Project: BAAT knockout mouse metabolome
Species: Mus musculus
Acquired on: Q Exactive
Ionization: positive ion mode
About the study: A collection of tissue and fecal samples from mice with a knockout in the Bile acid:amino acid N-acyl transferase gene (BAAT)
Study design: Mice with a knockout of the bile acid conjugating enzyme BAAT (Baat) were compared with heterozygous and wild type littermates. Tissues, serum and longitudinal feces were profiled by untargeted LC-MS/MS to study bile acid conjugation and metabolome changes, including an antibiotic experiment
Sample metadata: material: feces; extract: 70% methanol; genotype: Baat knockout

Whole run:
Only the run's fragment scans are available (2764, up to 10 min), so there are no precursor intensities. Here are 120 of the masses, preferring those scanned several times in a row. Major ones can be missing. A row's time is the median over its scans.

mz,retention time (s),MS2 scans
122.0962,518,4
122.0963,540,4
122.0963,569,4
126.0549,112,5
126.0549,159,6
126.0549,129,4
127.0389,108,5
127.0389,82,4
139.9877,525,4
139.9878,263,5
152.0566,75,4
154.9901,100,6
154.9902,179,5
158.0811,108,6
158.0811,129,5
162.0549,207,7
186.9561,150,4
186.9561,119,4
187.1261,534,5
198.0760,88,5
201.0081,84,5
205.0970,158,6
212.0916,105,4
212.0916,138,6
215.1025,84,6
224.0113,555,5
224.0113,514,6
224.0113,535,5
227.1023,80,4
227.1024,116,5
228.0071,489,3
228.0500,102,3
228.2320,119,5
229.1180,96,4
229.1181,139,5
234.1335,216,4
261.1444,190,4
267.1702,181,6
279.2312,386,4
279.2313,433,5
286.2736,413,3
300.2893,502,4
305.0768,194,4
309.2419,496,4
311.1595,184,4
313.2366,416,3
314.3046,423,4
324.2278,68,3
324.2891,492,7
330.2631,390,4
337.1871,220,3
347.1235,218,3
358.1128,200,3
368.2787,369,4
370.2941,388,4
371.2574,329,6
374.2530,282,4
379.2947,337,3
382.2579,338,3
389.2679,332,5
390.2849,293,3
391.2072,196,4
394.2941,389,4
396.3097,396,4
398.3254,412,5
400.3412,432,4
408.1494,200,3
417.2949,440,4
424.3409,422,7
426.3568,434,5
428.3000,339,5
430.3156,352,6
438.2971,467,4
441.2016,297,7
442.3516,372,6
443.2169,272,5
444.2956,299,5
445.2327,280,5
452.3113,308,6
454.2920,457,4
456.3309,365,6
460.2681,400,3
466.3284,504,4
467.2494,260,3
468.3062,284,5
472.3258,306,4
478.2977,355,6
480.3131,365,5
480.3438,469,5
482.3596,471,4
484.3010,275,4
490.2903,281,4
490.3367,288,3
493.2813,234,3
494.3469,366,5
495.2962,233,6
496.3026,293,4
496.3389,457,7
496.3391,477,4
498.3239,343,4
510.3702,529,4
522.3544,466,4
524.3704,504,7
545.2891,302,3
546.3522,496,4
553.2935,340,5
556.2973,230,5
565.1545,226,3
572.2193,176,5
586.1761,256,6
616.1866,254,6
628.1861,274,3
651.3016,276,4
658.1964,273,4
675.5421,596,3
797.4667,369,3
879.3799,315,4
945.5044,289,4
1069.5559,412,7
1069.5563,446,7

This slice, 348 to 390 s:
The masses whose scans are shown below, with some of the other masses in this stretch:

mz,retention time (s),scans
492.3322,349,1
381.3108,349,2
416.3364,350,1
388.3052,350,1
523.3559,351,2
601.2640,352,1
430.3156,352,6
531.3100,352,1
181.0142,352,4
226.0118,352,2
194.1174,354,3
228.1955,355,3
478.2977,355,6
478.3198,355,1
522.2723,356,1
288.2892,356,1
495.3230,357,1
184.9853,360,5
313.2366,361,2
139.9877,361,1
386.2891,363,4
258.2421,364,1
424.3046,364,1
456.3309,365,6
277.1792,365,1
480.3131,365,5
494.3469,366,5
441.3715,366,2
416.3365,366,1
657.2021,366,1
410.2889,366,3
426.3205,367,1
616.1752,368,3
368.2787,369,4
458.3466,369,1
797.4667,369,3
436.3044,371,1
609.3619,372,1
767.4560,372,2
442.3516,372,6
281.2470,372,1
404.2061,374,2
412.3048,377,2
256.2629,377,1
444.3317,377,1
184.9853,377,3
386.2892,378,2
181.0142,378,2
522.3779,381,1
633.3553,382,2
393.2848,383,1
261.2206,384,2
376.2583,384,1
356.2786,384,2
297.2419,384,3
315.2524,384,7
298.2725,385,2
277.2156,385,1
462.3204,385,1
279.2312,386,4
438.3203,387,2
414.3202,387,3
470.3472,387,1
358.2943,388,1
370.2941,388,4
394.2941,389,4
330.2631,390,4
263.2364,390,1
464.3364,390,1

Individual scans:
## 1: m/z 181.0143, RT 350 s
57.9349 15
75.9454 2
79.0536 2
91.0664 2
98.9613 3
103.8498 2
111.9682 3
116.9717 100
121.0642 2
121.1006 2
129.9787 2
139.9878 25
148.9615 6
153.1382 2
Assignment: Likely inorganic or metal-containing ion. Confidence 0.80.

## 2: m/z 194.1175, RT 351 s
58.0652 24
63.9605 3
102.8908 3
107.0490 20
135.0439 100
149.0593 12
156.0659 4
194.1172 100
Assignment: Tentatively (4-carboxyphenyl)methyl-trimethylazanium, C[N+](C)(C)Cc1ccc(C(=O)O)cc1 (C11H16NO2, [M]+). Confidence 0.57.
Peaks:
- 194.1172 = C11H16NO2+ precursor
- 149.0593 = C9H9O2+ (loss of C2H7N)
- 135.0439 = C8H7O2+ (loss of C3H9N)
- 107.0490 = C7H7O+ (loss of C4H9NO)
- 58.0652 = C3H8N+
Candidates for C11H16NO2 [M]+, with the chance of each:
- (4-carboxyphenyl)methyl-trimethylazanium, C[N+](C)(C)Cc1ccc(C(=O)O)cc1: 0.57
- (3-carboxyphenyl)methyl-trimethylazanium, C[N+](C)(C)Cc1cccc(C(=O)O)c1: 0.06
- none of these: 0.37

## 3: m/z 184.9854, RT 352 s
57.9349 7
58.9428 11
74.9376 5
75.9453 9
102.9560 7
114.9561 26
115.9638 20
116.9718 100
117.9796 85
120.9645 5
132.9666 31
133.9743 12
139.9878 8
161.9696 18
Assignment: Likely inorganic or metal-containing ion. Confidence 0.80.

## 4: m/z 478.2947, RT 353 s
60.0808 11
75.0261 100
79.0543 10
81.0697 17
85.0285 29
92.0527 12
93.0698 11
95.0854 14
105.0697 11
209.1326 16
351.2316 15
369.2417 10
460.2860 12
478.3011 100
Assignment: Small ions: 105.0697 C8H9+, 95.0854 C7H11+, 93.0698 C7H9+, 85.0285 C4H5O2+, 81.0697 C6H9+, 79.0543 C6H7+, 60.0808 C3H10N+. No confident formula. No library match.

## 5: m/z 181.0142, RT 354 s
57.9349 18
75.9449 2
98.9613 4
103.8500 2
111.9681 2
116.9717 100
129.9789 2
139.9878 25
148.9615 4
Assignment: Likely inorganic or metal-containing ion. Confidence 0.80.

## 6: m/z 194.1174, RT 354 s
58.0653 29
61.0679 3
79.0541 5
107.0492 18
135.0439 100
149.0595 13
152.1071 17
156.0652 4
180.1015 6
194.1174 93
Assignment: Tentatively (4-carboxyphenyl)methyl-trimethylazanium, C[N+](C)(C)Cc1ccc(C(=O)O)cc1 (C11H16NO2, [M]+). Confidence 0.56.
Peaks:
- 194.1174 = C11H16NO2+ precursor
- 180.1015 = C10H14NO2+ (loss of CH2)
- 152.1071 = C9H14NO+ (loss of C2H2O)
- 149.0595 = C9H9O2+ (loss of C2H7N)
- 135.0439 = C8H7O2+ (loss of C3H9N)
- 107.0492 = C7H7O+ (loss of C4H9NO)
- 79.0541 = C6H7+
- 58.0653 = C3H8N+
Candidates for C11H16NO2 [M]+, with the chance of each:
- (4-carboxyphenyl)methyl-trimethylazanium, C[N+](C)(C)Cc1ccc(C(=O)O)cc1: 0.56
- (3-carboxyphenyl)methyl-trimethylazanium, C[N+](C)(C)Cc1cccc(C(=O)O)c1: 0.06
- none of these: 0.38

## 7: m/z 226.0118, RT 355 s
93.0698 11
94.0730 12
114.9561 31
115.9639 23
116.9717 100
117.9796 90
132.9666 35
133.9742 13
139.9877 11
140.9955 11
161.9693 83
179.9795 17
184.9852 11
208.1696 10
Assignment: Likely inorganic or metal-containing ion. Confidence 0.80.

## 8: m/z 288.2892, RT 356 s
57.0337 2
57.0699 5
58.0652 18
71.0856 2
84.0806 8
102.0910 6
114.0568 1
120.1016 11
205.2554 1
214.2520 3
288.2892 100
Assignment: C17H38NO2+; most likely C17H38NO2 as [M]+. No structure assigned. Confidence 0.84.
Peaks:
- 288.2892 = C17H38NO2+ precursor
- 214.2520 = C14H32N+ (loss of C3H6O2)
- 120.1016 = C5H14NO2+
- 102.0910 = C5H12NO+
- 84.0806 = C5H10N+
- 71.0856 = C5H11+
- 58.0652 = C3H8N+
- 57.0699 = C4H9+
- 57.0337 = C3H5O+
Candidates for C17H38NO2 [M]+, with the chance of each:
- dodecyl-bis(2-hydroxyethyl)-methylazanium, CCCCCCCCCCCC[N+](C)(CCO)CCO: 0.50
- 2,3-dihydroxypropyl-dodecyl-dimethylazanium, CCCCCCCCCCCC[N+](C)(C)CC(O)CO: 0.06
- none of these: 0.44

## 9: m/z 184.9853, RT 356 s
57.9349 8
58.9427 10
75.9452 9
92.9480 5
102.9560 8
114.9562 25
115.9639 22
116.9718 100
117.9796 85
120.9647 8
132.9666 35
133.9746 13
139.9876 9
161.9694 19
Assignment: Likely inorganic or metal-containing ion. Confidence 0.80.

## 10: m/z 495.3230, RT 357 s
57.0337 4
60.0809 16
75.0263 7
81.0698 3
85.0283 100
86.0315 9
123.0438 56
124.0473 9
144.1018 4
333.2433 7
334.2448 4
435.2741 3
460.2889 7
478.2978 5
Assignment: Small ions: 123.0438 C7H7O2+, 85.0283 C4H5O2+, 60.0809 C3H10N+. Tentative formulas, best first: C27H47N2O4S+ 0.18. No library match.

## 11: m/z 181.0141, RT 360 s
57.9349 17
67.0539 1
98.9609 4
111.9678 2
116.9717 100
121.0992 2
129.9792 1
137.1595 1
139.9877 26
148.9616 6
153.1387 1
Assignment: Likely inorganic or metal-containing ion. Confidence 0.80.

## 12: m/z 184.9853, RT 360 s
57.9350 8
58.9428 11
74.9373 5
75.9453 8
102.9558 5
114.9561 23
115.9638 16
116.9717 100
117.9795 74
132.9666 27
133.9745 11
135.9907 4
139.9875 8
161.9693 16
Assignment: Likely inorganic or metal-containing ion. Confidence 0.80.

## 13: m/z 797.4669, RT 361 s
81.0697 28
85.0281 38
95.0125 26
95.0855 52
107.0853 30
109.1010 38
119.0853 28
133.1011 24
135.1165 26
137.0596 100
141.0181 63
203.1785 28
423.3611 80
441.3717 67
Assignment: [M+H]+ of C42H68O14; a weak lead is Soyasaponin III, CC1(C)CC(O)C2(C)CCC3(C)C(=CCC4C5(C)CCC(OC6OC(C(=O)O)C(O)C(O)C6OC6OC(CO)C(O)C(O)C6O)C(C)(CO)C5CCC43C)C2C1 or something close to it. Confidence 0.52.
Peaks:
- 441.3717 = C30H49O2+
- 423.3611 = C30H47O+
- 203.1785 = C15H23+
- 141.0181 = C6H5O4+
- 137.0596 = C8H9O2+
- 135.1165 = C10H15+
- 133.1011 = C10H13+
- 119.0853 = C9H11+
- 109.1010 = C8H13+
- 107.0853 = C8H11+
- 95.0855 = C7H11+
- 95.0125 = C5H3O2+
- 85.0281 = C4H5O2+
- 81.0697 = C6H9+
Candidates for C42H68O14 [M+H]+, with the chance of each:
- Soyasaponin III, CC1(C)CC(O)C2(C)CCC3(C)C(=CCC4C5(C)CCC(OC6OC(C(=O)O)C(O)C(O)C6OC6OC(CO)C(O)C(O)C6O)C(C)(CO)C5CCC43C)C2C1: 0.29
- none of these: 0.71

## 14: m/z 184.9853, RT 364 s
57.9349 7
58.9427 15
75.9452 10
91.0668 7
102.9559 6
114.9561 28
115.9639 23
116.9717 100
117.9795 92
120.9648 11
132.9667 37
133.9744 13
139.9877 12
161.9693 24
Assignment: Likely inorganic or metal-containing ion. Confidence 0.80.

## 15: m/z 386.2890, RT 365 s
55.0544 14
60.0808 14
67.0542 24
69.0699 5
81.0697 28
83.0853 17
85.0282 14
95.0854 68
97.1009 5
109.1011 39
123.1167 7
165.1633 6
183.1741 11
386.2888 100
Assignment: Ion formula C21H40NO5+; adduct and structure open. Confidence 1.00.
Peaks:
- 386.2888 = C21H40NO5+ precursor
- 183.1741 = C12H23O+
- 165.1633 = C12H21+
- 123.1167 = C9H15+
- 109.1011 = C8H13+
- 97.1009 = C7H13+
- 95.0854 = C7H11+
- 85.0282 = C4H5O2+
- 83.0853 = C6H11+
- 81.0697 = C6H9+
- 69.0699 = C5H9+
- 67.0542 = C5H7+
- 60.0808 = C3H10N+
- 55.0544 = C4H7+

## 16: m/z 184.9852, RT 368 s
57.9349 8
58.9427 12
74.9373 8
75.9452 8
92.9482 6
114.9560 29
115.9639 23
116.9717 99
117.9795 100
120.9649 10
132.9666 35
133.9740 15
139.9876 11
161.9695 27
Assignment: Likely inorganic or metal-containing ion. Confidence 0.80.

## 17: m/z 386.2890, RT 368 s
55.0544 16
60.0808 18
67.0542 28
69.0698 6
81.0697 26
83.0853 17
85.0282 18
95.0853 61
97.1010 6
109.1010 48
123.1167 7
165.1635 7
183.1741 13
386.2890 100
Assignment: Ion formula C21H40NO5+; adduct and structure open. Confidence 1.00.
Peaks:
- 386.2890 = C21H40NO5+ precursor
- 183.1741 = C12H23O+
- 165.1635 = C12H21+
- 123.1167 = C9H15+
- 109.1010 = C8H13+
- 97.1010 = C7H13+
- 95.0853 = C7H11+
- 85.0282 = C4H5O2+
- 83.0853 = C6H11+
- 81.0697 = C6H9+
- 69.0698 = C5H9+
- 67.0542 = C5H7+
- 60.0808 = C3H10N+
- 55.0544 = C4H7+

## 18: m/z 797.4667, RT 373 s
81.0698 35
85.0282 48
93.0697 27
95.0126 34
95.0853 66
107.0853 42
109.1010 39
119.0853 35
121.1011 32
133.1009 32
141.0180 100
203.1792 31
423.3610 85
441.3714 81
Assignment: [M+H]+ of C42H68O14; a weak lead is Soyasaponin III, CC1(C)CC(O)C2(C)CCC3(C)C(=CCC4C5(C)CCC(OC6OC(C(=O)O)C(O)C(O)C6OC6OC(CO)C(O)C(O)C6O)C(C)(CO)C5CCC43C)C2C1 or something close to it. Confidence 0.52.
Peaks:
- 441.3714 = C30H49O2+
- 423.3610 = C30H47O+
- 203.1792 = C15H23+
- 141.0180 = C6H5O4+
- 133.1009 = C10H13+
- 121.1011 = C9H13+
- 119.0853 = C9H11+
- 109.1010 = C8H13+
- 107.0853 = C8H11+
- 95.0853 = C7H11+
- 95.0126 = C5H3O2+
- 93.0697 = C7H9+
- 85.0282 = C4H5O2+
- 81.0698 = C6H9+
Candidates for C42H68O14 [M+H]+, with the chance of each:
- Soyasaponin III, CC1(C)CC(O)C2(C)CCC3(C)C(=CCC4C5(C)CCC(OC6OC(C(=O)O)C(O)C(O)C6OC6OC(CO)C(O)C(O)C6O)C(C)(CO)C5CCC43C)C2C1: 0.29
- none of these: 0.71

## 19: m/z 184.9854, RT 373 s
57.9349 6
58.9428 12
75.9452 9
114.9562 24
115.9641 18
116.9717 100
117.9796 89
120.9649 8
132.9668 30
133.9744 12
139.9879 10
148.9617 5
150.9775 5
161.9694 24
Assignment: Likely inorganic or metal-containing ion. Confidence 0.80.

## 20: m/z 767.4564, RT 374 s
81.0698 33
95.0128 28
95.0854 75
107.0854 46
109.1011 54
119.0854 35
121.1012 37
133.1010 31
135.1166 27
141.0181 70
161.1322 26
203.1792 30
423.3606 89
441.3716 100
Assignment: [M+H]+ of C41H66O13; probably Soyasaponin IV, CC1(C)CC(O)C2(C)CCC3(C)C(=CCC4C5(C)CCC(OC6OC(C(=O)O)C(O)C(O)C6OC6OCC(O)C(O)C6O)C(C)(CO)C5CCC43C)C2C1 or a near isomer. Confidence 0.90.
Peaks:
- 441.3716 = C30H49O2+
- 423.3606 = C30H47O+
- 203.1792 = C15H23+
- 161.1322 = C12H17+
- 141.0181 = C6H5O4+
- 135.1166 = C10H15+
- 133.1010 = C10H13+
- 121.1012 = C9H13+
- 119.0854 = C9H11+
- 109.1011 = C8H13+
- 107.0854 = C8H11+
- 95.0854 = C7H11+
- 95.0128 = C5H3O2+
- 81.0698 = C6H9+
Candidates for C41H66O13 [M+H]+, with the chance of each:
- Soyasaponin IV, CC1(C)CC(O)C2(C)CCC3(C)C(=CCC4C5(C)CCC(OC6OC(C(=O)O)C(O)C(O)C6OC6OCC(O)C(O)C6O)C(C)(CO)C5CCC43C)C2C1: 0.18
- none of these: 0.82

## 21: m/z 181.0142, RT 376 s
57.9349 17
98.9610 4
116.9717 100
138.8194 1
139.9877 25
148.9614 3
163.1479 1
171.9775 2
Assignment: Likely inorganic or metal-containing ion. Confidence 0.80.

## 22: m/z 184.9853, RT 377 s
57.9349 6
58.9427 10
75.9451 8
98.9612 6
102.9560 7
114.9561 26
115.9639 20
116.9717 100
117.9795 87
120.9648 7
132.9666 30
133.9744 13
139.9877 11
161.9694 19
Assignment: Likely inorganic or metal-containing ion. Confidence 0.80.

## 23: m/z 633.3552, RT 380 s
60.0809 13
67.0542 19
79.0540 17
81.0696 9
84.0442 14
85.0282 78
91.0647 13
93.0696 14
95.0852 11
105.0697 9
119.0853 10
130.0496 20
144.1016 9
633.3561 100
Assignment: Small ions: 144.1016 C7H14NO2+, 130.0496 C5H8NO3+, 119.0853 C9H11+, 105.0697 C8H9+, 95.0852 C7H11+, 93.0696 C7H9+, 85.0282 C4H5O2+, 84.0442 C4H6NO+, 81.0696 C6H9+, 79.0540 C6H7+, 67.0542 C5H7+, 60.0809 C3H10N+. No confident formula. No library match.

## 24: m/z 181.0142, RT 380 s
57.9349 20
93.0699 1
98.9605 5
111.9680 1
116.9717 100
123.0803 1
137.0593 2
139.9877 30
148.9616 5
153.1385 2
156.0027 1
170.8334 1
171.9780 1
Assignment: Likely inorganic or metal-containing ion. Confidence 0.80.

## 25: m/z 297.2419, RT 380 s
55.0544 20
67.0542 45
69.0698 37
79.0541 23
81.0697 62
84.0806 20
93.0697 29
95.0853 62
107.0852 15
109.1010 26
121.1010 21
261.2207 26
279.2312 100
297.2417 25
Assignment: Mass differences fit H2O to 279.2312, 2 H2O to 261.2207. Small ions: 121.1010 C9H13+, 109.1010 C8H13+, 107.0852 C8H11+, 95.0853 C7H11+, 93.0697 C7H9+, 84.0806 C5H10N+, 81.0697 C6H9+, 79.0541 C6H7+, 69.0698 C5H9+, 67.0542 C5H7+, 55.0544 C4H7+. No confident formula. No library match.

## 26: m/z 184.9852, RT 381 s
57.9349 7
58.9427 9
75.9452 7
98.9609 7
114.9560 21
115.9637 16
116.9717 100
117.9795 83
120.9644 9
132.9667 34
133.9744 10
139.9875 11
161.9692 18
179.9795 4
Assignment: Likely inorganic or metal-containing ion. Confidence 0.80.

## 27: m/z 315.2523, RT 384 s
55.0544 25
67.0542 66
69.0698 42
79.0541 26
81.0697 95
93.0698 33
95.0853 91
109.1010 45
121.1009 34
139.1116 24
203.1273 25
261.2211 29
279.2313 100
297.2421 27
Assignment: Tentatively the lipid FA 18:1;O2 (C18H34O4, [M+H]+). Confidence 0.55.
Peaks:
- 297.2421 = C18H33O3+ (loss of H2O)
- 279.2313 = C18H31O2+ (loss of 2 H2O)
- 261.2211 = C18H29O+ (loss of 3 H2O)
- 203.1273 = C10H19O4+
- 139.1116 = C9H15O+
- 121.1009 = C9H13+
- 109.1010 = C8H13+
- 95.0853 = C7H11+
- 93.0698 = C7H9+
- 81.0697 = C6H9+
- 79.0541 = C6H7+
- 69.0698 = C5H9+
- 67.0542 = C5H7+
- 55.0544 = C4H7+

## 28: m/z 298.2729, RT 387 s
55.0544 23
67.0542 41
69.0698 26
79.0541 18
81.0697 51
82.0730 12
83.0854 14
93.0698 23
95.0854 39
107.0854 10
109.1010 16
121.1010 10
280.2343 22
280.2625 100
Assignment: Ion formula C18H36NO2+; adduct and structure open. Confidence 0.97.
Peaks:
- 280.2625 = C18H34NO+ (loss of H2O)
- 121.1010 = C9H13+
- 109.1010 = C8H13+
- 107.0854 = C8H11+
- 95.0854 = C7H11+
- 93.0698 = C7H9+
- 83.0854 = C6H11+
- 81.0697 = C6H9+
- 79.0541 = C6H7+
- 69.0698 = C5H9+
- 67.0542 = C5H7+
- 55.0544 = C4H7+

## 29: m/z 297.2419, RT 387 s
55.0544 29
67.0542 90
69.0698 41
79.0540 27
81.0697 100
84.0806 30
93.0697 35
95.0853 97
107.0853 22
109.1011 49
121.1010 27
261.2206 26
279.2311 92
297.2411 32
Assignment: Mass differences fit H2O to 279.2311, 2 H2O to 261.2206. Small ions: 121.1010 C9H13+, 109.1011 C8H13+, 107.0853 C8H11+, 95.0853 C7H11+, 93.0697 C7H9+, 84.0806 C5H10N+, 81.0697 C6H9+, 79.0540 C6H7+, 69.0698 C5H9+, 67.0542 C5H7+, 55.0544 C4H7+. No confident formula. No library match.

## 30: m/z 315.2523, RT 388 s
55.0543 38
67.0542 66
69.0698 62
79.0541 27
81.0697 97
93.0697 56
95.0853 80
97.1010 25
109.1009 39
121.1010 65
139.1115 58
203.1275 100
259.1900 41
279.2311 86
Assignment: Tentatively the lipid FA 18:1;O2 (C18H34O4, [M+H]+). Confidence 0.55.
Peaks:
- 279.2311 = C18H31O2+ (loss of 2 H2O)
- 259.1900 = C14H27O4+ (loss of C4H8)
- 203.1275 = C10H19O4+
- 139.1115 = C9H15O+
- 121.1010 = C9H13+
- 109.1009 = C8H13+
- 97.1010 = C7H13+
- 95.0853 = C7H11+
- 93.0697 = C7H9+
- 81.0697 = C6H9+
- 79.0541 = C6H7+
- 69.0698 = C5H9+
- 67.0542 = C5H7+
- 55.0543 = C4H7+

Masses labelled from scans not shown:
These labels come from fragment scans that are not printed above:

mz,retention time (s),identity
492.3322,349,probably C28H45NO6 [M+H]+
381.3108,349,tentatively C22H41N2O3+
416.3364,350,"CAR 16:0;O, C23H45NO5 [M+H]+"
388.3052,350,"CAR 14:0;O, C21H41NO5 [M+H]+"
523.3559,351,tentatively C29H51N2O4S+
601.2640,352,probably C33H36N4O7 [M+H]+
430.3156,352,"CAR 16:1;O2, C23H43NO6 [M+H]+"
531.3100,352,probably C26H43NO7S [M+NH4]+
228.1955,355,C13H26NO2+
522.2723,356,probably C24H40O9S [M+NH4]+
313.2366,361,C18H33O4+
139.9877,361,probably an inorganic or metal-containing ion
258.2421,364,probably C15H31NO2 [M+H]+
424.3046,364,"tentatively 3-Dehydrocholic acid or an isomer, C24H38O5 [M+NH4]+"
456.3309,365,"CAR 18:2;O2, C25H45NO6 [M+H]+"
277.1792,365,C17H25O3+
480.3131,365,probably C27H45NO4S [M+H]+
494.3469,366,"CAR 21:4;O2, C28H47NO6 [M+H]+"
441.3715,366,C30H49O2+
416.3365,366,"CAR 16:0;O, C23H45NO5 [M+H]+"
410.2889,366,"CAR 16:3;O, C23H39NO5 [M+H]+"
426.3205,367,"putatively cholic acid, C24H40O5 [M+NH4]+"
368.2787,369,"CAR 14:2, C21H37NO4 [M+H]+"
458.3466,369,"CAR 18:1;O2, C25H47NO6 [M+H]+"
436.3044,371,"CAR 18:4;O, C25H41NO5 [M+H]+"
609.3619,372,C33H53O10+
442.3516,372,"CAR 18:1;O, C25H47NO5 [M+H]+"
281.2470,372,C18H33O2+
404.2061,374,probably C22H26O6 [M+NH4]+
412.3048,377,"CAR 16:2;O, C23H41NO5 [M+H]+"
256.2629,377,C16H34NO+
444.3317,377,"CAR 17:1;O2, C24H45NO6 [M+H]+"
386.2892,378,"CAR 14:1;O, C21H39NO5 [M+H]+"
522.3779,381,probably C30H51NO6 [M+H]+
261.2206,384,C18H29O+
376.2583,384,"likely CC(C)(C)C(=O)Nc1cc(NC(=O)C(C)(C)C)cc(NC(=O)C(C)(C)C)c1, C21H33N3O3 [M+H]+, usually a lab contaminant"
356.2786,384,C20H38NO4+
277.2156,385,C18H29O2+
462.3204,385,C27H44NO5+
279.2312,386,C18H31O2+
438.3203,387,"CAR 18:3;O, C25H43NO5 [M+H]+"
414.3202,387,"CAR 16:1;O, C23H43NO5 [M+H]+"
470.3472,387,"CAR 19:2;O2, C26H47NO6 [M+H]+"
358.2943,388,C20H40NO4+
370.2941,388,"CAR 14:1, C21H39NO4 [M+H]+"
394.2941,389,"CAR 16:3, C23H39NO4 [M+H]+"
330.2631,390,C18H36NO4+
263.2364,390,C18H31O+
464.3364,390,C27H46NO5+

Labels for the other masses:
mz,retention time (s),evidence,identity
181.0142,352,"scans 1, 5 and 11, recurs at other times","probably an inorganic or metal-containing ion (perhaps background, or a peak's tail)"
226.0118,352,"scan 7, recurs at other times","probably an inorganic or metal-containing ion (perhaps background, or a peak's tail)"
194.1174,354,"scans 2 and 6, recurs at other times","tentatively (4-carboxyphenyl)methyl-trimethylazanium, C11H16NO2 [M]+, usually a lab contaminant (perhaps background, or a peak's tail)"
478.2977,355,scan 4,no label
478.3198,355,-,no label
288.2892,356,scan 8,probably C17H38NO2 [M]+
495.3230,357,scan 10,no label
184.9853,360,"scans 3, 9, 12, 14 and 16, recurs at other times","probably an inorganic or metal-containing ion (perhaps background, or a peak's tail)"
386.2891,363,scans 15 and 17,C21H40NO5+
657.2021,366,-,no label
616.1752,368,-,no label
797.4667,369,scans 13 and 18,"tentatively Soyasaponin III or an isomer, C42H68O14 [M+H]+"
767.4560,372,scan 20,"likely Soyasaponin IV or an isomer, C41H66O13 [M+H]+"
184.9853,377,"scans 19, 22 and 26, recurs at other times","probably an inorganic or metal-containing ion (perhaps background, or a peak's tail)"
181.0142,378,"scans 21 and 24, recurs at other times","probably an inorganic or metal-containing ion (perhaps background, or a peak's tail)"
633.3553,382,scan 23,no label
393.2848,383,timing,"probably [M+NH4]+ of the molecule that gives 376.2583 (C21H33N3O3), usually a lab contaminant"
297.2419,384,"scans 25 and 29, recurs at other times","no label (perhaps background, or a peak's tail)"
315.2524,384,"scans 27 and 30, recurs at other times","tentatively FA 18:1;O2, C18H34O4 [M+H]+ (perhaps background, or a peak's tail)"
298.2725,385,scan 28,C18H36NO2+

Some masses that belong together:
- At 384 s, 2 masses probably come from one molecule, likely CC(C)(C)C(=O)Nc1cc(NC(=O)C(C)(C)C)cc(NC(=O)C(C)(C)C)c1 (C21H33N3O3), usually a lab contaminant: 376.2583 [M+H]+ and 393.2848 [M+NH4]+.